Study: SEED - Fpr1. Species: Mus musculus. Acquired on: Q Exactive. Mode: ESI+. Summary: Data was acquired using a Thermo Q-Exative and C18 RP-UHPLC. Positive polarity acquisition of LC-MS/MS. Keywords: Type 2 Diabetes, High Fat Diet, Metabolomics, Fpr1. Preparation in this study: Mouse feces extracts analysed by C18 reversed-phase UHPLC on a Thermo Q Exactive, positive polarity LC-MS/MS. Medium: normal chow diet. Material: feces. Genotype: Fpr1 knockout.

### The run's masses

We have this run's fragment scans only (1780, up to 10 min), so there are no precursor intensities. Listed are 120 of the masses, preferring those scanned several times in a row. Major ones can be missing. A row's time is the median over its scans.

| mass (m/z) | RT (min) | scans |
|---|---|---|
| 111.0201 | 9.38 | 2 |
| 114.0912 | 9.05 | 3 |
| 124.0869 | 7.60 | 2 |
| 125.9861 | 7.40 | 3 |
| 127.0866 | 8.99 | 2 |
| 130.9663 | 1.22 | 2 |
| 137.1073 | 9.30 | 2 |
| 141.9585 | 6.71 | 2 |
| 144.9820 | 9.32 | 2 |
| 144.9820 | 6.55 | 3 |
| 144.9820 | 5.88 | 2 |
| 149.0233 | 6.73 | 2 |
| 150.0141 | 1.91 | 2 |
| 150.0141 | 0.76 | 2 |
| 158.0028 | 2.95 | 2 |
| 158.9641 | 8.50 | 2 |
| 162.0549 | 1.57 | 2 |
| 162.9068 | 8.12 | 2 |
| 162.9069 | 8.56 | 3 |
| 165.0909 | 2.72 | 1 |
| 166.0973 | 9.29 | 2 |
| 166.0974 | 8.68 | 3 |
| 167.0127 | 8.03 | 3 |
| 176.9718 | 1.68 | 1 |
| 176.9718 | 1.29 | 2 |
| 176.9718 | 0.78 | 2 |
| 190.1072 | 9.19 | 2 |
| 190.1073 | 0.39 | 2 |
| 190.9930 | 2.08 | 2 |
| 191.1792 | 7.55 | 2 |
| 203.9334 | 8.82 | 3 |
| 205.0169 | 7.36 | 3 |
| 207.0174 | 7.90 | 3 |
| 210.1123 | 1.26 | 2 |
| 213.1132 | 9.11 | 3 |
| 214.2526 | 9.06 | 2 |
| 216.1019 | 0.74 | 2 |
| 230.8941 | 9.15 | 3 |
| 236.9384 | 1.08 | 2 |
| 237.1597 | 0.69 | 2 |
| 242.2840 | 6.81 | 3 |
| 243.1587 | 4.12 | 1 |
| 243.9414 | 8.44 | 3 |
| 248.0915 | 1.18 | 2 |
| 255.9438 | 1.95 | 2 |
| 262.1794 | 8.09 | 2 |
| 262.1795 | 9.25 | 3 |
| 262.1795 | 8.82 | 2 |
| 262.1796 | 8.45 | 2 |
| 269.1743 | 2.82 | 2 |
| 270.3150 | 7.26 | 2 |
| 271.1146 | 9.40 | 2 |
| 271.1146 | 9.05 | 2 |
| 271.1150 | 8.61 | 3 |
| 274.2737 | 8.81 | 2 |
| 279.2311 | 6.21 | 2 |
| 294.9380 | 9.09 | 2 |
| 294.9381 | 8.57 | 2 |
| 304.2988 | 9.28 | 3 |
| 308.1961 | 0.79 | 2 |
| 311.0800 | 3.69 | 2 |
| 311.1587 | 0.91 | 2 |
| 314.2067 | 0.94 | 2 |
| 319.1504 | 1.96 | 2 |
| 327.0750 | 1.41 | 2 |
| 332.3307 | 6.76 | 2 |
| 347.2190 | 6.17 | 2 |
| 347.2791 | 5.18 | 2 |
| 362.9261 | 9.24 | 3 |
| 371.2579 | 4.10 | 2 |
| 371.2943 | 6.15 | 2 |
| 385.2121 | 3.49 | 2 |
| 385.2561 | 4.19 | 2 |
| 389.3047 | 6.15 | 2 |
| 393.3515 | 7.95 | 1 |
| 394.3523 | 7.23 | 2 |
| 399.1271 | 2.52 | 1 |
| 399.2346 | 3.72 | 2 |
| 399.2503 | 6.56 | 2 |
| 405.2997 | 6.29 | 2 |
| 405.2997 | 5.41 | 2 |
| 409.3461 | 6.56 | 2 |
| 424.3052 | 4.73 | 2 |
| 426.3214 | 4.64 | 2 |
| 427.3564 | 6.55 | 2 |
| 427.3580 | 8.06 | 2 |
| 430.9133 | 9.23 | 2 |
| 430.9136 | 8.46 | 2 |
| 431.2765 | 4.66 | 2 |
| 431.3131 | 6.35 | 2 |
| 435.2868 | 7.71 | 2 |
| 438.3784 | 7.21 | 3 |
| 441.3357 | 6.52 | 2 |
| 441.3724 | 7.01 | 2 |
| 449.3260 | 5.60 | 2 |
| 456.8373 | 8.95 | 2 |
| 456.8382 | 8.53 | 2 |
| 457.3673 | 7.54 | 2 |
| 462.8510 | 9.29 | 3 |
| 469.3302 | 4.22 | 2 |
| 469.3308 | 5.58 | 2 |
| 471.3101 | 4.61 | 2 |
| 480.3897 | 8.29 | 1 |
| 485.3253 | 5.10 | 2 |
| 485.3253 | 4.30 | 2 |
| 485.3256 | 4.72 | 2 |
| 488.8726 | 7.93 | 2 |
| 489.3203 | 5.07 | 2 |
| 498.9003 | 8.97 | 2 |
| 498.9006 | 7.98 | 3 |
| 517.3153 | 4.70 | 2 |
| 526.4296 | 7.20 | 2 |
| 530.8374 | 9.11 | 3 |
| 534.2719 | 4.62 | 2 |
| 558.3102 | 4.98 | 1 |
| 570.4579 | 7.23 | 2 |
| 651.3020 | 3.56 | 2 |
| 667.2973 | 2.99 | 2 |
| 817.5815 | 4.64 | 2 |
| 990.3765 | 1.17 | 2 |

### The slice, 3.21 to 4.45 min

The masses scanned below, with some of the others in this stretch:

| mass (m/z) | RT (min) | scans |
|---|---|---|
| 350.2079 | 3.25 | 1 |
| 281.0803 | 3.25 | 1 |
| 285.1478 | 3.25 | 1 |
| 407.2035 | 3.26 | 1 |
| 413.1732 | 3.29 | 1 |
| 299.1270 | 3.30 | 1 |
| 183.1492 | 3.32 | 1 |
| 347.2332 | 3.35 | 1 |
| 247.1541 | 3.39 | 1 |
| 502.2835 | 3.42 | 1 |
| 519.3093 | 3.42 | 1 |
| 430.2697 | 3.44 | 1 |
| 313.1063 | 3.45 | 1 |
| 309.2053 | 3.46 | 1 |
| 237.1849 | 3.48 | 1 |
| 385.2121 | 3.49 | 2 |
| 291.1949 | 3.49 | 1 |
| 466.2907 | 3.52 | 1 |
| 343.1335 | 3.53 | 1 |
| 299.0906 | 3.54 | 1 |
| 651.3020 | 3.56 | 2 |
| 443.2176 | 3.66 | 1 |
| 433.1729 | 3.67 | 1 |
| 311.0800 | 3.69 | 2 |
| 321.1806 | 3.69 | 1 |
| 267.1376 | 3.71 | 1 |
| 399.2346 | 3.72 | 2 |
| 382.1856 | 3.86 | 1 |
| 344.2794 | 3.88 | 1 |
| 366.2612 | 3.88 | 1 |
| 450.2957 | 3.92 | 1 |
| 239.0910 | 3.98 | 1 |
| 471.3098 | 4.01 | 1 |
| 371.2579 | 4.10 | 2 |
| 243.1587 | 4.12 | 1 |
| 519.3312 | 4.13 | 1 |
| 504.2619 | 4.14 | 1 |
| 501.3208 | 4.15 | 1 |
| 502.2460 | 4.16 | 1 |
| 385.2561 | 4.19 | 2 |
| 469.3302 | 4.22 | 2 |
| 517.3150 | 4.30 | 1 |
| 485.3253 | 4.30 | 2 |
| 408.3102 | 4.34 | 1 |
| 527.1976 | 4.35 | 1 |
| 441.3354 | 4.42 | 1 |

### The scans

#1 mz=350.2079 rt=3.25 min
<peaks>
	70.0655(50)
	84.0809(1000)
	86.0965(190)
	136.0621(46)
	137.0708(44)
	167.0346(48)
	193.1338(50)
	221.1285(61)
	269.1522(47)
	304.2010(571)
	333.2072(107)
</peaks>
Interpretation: Tentative composition C18H28N3O4+. This scan alone may not settle the call.
Peak assignments: m/z 70.0655 C4H8N+; m/z 84.0809 C5H10N+; m/z 86.0965 C5H12N+; m/z 137.0708 C7H9N2O+; m/z 167.0346 C8H7O4+; m/z 193.1338 C11H17N2O+; m/z 221.1285 C12H17N2O2+; m/z 304.2010 C17H26N3O2+ loss of CH2O2

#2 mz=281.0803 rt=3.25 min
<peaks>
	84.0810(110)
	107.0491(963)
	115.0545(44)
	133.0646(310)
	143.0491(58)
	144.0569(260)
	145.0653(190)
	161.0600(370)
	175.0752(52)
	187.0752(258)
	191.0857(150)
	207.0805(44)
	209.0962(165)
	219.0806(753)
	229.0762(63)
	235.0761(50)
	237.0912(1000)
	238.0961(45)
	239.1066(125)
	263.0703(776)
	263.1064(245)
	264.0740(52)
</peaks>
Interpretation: The ion is best explained as C17H13O4+.
Peak assignments: m/z 107.0491 C7H7O+; m/z 115.0545 C9H7+; m/z 133.0646 C9H9O+; m/z 143.0491 C10H7O+; m/z 144.0569 C10H8O+•; m/z 145.0653 C10H9O+; m/z 161.0600 C10H9O2+; m/z 191.0857 C15H11+ loss of C2H2O4; m/z 207.0805 C15H11O+ loss of C2H2O3; m/z 209.0962 C15H13O+ loss of C2O3; m/z 219.0806 C16H11O+ loss of CH2O3; m/z 235.0761 C16H11O2+ loss of CH2O2; m/z 237.0912 C16H13O2+ loss of CO2; m/z 263.0703 C17H11O3+ loss of H2O

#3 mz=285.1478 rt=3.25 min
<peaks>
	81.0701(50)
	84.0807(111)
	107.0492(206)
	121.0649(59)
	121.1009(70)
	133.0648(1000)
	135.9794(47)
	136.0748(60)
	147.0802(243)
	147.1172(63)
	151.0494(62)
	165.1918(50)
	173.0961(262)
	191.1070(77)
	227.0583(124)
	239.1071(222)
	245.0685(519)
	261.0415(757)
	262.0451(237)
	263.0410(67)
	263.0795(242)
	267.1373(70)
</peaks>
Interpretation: Losses from the precursor: C2H6O to 239.1071. Fragments with one fitting formula: 147.1172 C11H15+, 121.1009 C9H13+, 121.0649 C8H9O+, 107.0492 C7H7O+, 84.0807 C5H10N+.

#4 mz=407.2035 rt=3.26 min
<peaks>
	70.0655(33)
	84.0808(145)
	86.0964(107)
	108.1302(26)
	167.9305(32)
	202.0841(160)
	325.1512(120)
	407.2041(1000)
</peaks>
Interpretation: Fragments with one fitting formula: 86.0964 C5H12N+, 84.0808 C5H10N+, 70.0655 C4H8N+.

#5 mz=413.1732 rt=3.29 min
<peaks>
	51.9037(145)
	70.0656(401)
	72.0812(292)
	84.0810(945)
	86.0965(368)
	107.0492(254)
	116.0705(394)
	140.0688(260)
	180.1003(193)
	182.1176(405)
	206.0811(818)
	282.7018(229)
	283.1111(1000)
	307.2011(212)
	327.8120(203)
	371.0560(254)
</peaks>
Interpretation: Ion C19H29N2O6S+, likely [M+H]+ of C19H28N2O6S; structure open. This scan alone may not settle the call.
Peak assignments: m/z 70.0656 C4H8N+; m/z 72.0812 C4H10N+; m/z 84.0810 C5H10N+; m/z 86.0965 C5H12N+; m/z 107.0492 C7H7O+; m/z 116.0705 C5H10NO2+; m/z 182.1176 C10H16NO2+; m/z 206.0811 C11H12NO3+; m/z 283.1111 C13H19N2O3S+; m/z 307.2011 C17H27N2O3+
Candidates for C19H28N2O6S [M+H]+, with the chance of each: CC(C)(CO)C(O)C(=O)NCCC(=O)NCCSC(=O)Cc1ccc(O)cc1 (in silico) (15%); other (85%)

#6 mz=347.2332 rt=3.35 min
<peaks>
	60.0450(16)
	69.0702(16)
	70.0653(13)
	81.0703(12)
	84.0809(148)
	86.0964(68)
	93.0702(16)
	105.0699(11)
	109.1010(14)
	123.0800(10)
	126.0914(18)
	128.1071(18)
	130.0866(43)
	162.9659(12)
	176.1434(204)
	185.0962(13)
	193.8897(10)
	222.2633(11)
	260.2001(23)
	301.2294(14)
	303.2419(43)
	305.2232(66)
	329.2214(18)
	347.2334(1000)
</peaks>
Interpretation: Ion formula C20H31N2O3+; adduct and structure open.
Peak assignments: m/z 60.0450 C2H6NO+; m/z 69.0702 C5H9+; m/z 70.0653 C4H8N+; m/z 81.0703 C6H9+; m/z 84.0809 C5H10N+; m/z 86.0964 C5H12N+; m/z 93.0702 C7H9+; m/z 105.0699 C8H9+; m/z 109.1010 C8H13+; m/z 123.0800 C8H11O+; m/z 126.0914 C7H12NO+; m/z 128.1071 C7H14NO+; m/z 130.0866 C6H12NO2+; m/z 176.1434 C12H18N+; m/z 185.0962 C13H13O+; m/z 260.2001 C17H26NO+ loss of C3H5NO2; m/z 303.2419 C19H31N2O+ loss of CO2; m/z 305.2232 C18H29N2O2+ loss of C2H2O; m/z 329.2214 C20H29N2O2+ loss of H2O; m/z 347.2334 precursor

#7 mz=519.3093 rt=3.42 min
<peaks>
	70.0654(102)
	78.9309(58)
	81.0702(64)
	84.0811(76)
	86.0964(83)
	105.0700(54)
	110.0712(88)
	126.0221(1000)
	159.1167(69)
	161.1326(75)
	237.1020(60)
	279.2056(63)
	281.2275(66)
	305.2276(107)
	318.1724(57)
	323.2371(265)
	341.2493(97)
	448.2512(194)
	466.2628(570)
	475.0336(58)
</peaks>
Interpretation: Ion C25H47N2O7S+, likely [M+NH4]+ of C25H43NO7S; structure open.
Peak assignments: m/z 70.0654 C4H8N+; m/z 81.0702 C6H9+; m/z 84.0811 C5H10N+; m/z 86.0964 C5H12N+; m/z 105.0700 C8H9+; m/z 126.0221 C2H8NO3S+; m/z 159.1167 C12H15+; m/z 161.1326 C12H17+; m/z 237.1020 C15H13N2O+; m/z 279.2056 C16H27N2O2+; m/z 281.2275 C21H29+; m/z 305.2276 C23H29+; m/z 318.1724 C15H28NO4S+; m/z 341.2493 C20H37O2S+; m/z 448.2512 C25H38NO4S+; m/z 466.2628 C25H40NO5S+ loss of 2 H2O + NH3
Candidates for C25H43NO7S [M+NH4]+, with the chance of each: CC(CC(=O)NCCS(=O)(=O)O)C1CCC2C3C(O)C(O)C4CC(O)CCC4(C)C3CCC12C (in silico) (15%); CC(CC(=O)NCCS(=O)(=O)O)C1CCC2C3C(O)CC4CC(O)CCC4(C)C3CC(O)C12C (5%); other (80%)

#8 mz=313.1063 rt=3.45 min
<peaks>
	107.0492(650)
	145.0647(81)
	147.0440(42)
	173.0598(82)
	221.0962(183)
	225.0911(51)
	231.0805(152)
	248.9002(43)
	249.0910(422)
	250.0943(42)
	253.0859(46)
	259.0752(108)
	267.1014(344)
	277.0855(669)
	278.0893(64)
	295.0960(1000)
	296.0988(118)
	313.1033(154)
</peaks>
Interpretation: Ion formula C18H17O5+; adduct and structure open.
Peak assignments: m/z 107.0492 C7H7O+; m/z 145.0647 C10H9O+; m/z 147.0440 C9H7O2+; m/z 173.0598 C11H9O2+; m/z 221.0962 C16H13O+ loss of C2H4O4; m/z 225.0911 C15H13O2+ loss of C3H4O3; m/z 231.0805 C17H11O+; m/z 249.0910 C17H13O2+ loss of CH2O2 + H2O; m/z 253.0859 C16H13O3+ loss of C2H4O2; m/z 259.0752 C18H11O2+ loss of 3 H2O; m/z 267.1014 C17H15O3+ loss of CH2O2; m/z 277.0855 C18H13O3+ loss of 2 H2O; m/z 295.0960 C18H15O4+ loss of H2O; m/z 313.1033 precursor

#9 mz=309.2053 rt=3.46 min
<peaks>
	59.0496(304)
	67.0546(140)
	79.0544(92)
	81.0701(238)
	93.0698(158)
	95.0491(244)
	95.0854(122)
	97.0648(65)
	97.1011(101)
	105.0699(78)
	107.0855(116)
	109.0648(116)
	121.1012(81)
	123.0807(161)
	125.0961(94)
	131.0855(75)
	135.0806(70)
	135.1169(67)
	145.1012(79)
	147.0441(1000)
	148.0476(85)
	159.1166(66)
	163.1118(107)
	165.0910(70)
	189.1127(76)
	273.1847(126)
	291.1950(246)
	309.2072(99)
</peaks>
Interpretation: Ion formula C18H29O4+; adduct and structure open.
Peak assignments: m/z 59.0496 C3H7O+; m/z 67.0546 C5H7+; m/z 79.0544 C6H7+; m/z 81.0701 C6H9+; m/z 93.0698 C7H9+; m/z 95.0491 C6H7O+; m/z 95.0854 C7H11+; m/z 97.0648 C6H9O+; m/z 97.1011 C7H13+; m/z 105.0699 C8H9+; m/z 107.0855 C8H11+; m/z 109.0648 C7H9O+; m/z 121.1012 C9H13+; m/z 123.0807 C8H11O+; m/z 125.0961 C8H13O+; m/z 131.0855 C10H11+; m/z 135.0806 C9H11O+; m/z 135.1169 C10H15+; m/z 145.1012 C11H13+; m/z 147.0441 C9H7O2+; m/z 159.1166 C12H15+; m/z 163.1118 C11H15O+; m/z 165.0910 C10H13O2+; m/z 189.1127 C9H17O4+; m/z 273.1847 C18H25O2+ loss of 2 H2O; m/z 291.1950 C18H27O3+ loss of H2O; m/z 309.2072 precursor

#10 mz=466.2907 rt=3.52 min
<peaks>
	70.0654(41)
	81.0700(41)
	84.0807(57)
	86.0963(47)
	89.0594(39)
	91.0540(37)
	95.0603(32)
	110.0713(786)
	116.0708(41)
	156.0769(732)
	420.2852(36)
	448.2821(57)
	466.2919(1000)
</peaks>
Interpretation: Tentative composition C24H40N3O6+.
Peak assignments: m/z 70.0654 C4H8N+; m/z 81.0700 C6H9+; m/z 84.0807 C5H10N+; m/z 86.0963 C5H12N+; m/z 91.0540 C7H7+; m/z 95.0603 C5H7N2+; m/z 110.0713 C5H8N3+; m/z 116.0708 C5H10NO2+; m/z 156.0769 C6H10N3O2+; m/z 420.2852 C23H38N3O4+ loss of CH2O2; m/z 448.2821 C24H38N3O5+ loss of H2O; m/z 466.2919 precursor

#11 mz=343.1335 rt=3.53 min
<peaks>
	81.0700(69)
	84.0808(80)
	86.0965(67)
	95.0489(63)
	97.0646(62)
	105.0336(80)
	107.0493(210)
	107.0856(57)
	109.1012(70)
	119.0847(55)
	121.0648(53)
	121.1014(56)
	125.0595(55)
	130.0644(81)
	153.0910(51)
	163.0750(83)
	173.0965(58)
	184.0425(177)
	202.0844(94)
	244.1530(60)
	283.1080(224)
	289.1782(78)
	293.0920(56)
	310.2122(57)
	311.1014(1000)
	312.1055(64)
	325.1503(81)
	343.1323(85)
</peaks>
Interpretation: Fragments with one fitting formula: 125.0595 C7H9O2+, 121.1014 C9H13+, 121.0648 C8H9O+, 109.1012 C8H13+, 107.0856 C8H11+, 107.0493 C7H7O+, 97.0646 C6H9O+, 95.0489 C6H7O+, 86.0965 C5H12N+, 84.0808 C5H10N+, 81.0700 C6H9+.

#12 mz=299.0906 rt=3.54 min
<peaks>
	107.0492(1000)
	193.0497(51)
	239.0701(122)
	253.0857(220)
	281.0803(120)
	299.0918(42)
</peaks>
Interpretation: Ion formula C17H15O5+; adduct and structure open.
Peak assignments: m/z 107.0492 C7H7O+; m/z 193.0497 C10H9O4+; m/z 239.0701 C15H11O3+ loss of C2H4O2; m/z 253.0857 C16H13O3+ loss of CH2O2; m/z 281.0803 C17H13O4+ loss of H2O; m/z 299.0918 precursor

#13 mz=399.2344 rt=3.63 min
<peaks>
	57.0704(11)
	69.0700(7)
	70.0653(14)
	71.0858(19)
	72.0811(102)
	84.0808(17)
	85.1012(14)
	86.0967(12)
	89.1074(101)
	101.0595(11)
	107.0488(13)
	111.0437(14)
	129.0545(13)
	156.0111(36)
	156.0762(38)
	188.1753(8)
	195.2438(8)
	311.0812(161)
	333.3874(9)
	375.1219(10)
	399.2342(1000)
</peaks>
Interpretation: Fragments with one fitting formula: 156.0762 C6H10N3O2+, 129.0545 C6H9O3+, 101.0595 C5H9O2+, 89.1074 C4H13N2+, 86.0967 C5H12N+, 85.1012 C6H13+, 84.0808 C5H10N+, 72.0811 C4H10N+, 71.0858 C5H11+, 70.0653 C4H8N+, 57.0704 C4H9+.

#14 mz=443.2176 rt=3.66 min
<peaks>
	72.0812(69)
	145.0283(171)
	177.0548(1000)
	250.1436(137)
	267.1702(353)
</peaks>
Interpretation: Ion formula C24H31N2O6+; adduct and structure open.
Peak assignments: m/z 72.0812 C4H10N+; m/z 145.0283 C9H5O2+; m/z 177.0548 C10H9O3+; m/z 250.1436 C14H20NO3+; m/z 267.1702 C14H23N2O3+

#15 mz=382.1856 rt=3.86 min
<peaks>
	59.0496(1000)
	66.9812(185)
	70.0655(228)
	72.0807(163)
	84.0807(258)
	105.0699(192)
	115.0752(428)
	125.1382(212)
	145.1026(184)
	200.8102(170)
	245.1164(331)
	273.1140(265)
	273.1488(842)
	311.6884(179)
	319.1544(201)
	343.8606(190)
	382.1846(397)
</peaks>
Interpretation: Tentative composition C19H28NO7+.
Peak assignments: m/z 59.0496 C3H7O+; m/z 70.0655 C4H8N+; m/z 72.0807 C4H10N+; m/z 84.0807 C5H10N+; m/z 105.0699 C8H9+; m/z 115.0752 C6H11O2+; m/z 245.1164 C15H17O3+; m/z 273.1488 C17H21O3+; m/z 319.1544 C18H23O5+ loss of CH5NO2; m/z 382.1846 precursor

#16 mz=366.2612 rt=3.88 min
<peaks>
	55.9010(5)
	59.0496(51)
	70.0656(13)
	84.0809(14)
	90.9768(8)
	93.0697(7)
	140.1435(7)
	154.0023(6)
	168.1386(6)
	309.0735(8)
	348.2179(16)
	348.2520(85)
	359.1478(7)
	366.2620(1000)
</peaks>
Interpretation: Ion C19H37NNaO4+, likely [M+Na]+ of C19H37NO4; structure open. This ion alone may not settle the call.
Peak assignments: m/z 59.0496 C3H7O+; m/z 70.0656 C4H8N+; m/z 84.0809 C5H10N+; m/z 93.0697 C7H9+; m/z 140.1435 C9H18N+; m/z 168.1386 C10H18NO+; m/z 348.2520 C19H35NNaO3+ loss of H2O; m/z 366.2620 precursor

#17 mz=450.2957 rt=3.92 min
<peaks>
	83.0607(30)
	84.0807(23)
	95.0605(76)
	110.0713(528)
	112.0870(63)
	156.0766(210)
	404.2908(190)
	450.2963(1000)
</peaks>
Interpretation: Tentative composition C24H40N3O5+.
Peak assignments: m/z 83.0607 C4H7N2+; m/z 84.0807 C5H10N+; m/z 95.0605 C5H7N2+; m/z 110.0713 C5H8N3+; m/z 112.0870 C5H10N3+; m/z 156.0766 C6H10N3O2+; m/z 404.2908 C23H38N3O3+ loss of CH2O2; m/z 450.2963 precursor

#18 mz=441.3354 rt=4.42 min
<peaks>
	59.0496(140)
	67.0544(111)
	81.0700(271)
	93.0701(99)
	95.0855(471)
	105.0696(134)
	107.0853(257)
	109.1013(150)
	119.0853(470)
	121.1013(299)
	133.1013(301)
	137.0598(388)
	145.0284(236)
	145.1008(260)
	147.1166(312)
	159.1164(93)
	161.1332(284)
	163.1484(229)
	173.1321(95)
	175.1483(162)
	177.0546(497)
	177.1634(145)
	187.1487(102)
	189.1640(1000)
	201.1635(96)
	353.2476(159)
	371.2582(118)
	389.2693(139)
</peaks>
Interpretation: Ion C29H45O3+, likely [M+H]+ of C29H44O3; structure open.
Peak assignments: m/z 59.0496 C3H7O+; m/z 67.0544 C5H7+; m/z 81.0700 C6H9+; m/z 93.0701 C7H9+; m/z 95.0855 C7H11+; m/z 105.0696 C8H9+; m/z 107.0853 C8H11+; m/z 109.1013 C8H13+; m/z 119.0853 C9H11+; m/z 121.1013 C9H13+; m/z 133.1013 C10H13+; m/z 137.0598 C8H9O2+; m/z 145.0284 C9H5O2+; m/z 145.1008 C11H13+; m/z 147.1166 C11H15+; m/z 159.1164 C12H15+; m/z 161.1332 C12H17+; m/z 163.1484 C12H19+; m/z 173.1321 C13H17+; m/z 175.1483 C13H19+; m/z 177.0546 C10H9O3+; m/z 177.1634 C13H21+; m/z 187.1487 C14H19+; m/z 189.1640 C14H21+; m/z 201.1635 C15H21+; m/z 353.2476 C24H33O2+ loss of C5H12O; m/z 371.2582 C24H35O3+ loss of C5H10

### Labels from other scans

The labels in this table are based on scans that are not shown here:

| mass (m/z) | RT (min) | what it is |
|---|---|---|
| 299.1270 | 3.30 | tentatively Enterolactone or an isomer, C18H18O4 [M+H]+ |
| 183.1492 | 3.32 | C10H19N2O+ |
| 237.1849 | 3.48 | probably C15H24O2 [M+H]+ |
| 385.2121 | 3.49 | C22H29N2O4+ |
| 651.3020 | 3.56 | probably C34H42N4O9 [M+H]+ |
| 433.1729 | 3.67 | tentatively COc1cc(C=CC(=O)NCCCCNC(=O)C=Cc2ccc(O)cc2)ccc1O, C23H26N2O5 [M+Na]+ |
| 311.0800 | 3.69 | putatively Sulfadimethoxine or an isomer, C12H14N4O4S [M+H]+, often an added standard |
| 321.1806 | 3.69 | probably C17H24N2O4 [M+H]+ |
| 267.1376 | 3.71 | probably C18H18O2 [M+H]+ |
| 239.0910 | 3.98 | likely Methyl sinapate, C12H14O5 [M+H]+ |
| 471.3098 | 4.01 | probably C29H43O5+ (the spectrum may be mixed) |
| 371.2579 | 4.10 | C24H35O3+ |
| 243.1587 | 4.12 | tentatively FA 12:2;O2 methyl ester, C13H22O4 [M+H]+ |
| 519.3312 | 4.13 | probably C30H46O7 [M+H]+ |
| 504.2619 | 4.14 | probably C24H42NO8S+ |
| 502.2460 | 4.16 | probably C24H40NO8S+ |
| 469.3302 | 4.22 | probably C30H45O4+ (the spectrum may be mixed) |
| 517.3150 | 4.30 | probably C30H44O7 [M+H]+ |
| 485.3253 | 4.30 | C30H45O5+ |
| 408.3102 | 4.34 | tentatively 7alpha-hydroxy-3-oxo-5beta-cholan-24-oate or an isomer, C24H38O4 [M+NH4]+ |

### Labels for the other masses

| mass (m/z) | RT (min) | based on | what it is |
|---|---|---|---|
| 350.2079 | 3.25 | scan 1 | tentatively C18H28N3O4+ |
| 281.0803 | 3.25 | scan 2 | C17H13O4+ |
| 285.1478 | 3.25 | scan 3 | unknown |
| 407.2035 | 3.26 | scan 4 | unknown |
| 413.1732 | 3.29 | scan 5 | probably C19H28N2O6S [M+H]+ |
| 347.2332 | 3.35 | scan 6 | C20H31N2O3+ |
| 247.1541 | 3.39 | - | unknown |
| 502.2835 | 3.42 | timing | probably [M+H]+ of the molecule that gives 519.3093 (C25H43NO7S) |
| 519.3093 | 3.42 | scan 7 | probably C25H43NO7S [M+NH4]+ |
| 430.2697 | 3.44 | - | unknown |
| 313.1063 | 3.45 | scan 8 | C18H17O5+ |
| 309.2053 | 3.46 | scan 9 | C18H29O4+ |
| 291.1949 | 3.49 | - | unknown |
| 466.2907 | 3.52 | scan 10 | tentatively C24H40N3O6+ |
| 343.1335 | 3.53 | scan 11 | unknown |
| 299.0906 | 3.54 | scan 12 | C17H15O5+ |
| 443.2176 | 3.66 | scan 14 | C24H31N2O6+ |
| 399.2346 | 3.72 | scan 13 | unknown |
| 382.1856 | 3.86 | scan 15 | tentatively C19H28NO7+ |
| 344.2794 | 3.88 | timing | probably [M+H]+ of the molecule that gives 366.2612 (C19H37NO4) |
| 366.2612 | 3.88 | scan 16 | probably C19H37NO4 [M+Na]+ |
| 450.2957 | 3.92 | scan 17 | tentatively C24H40N3O5+ |
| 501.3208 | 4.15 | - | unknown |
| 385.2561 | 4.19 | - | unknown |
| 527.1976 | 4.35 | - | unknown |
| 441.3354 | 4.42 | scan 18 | probably C29H44O3 [M+H]+ |

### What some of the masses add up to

- At 3.42 min, 2 masses probably come from one molecule, C25H43NO7S: 519.3093 [M+NH4]+ and 502.2835 [M+H]+.
- At 3.88 min, 2 masses probably come from one molecule, C19H37NO4: 366.2612 [M+Na]+ and 344.2794 [M+H]+.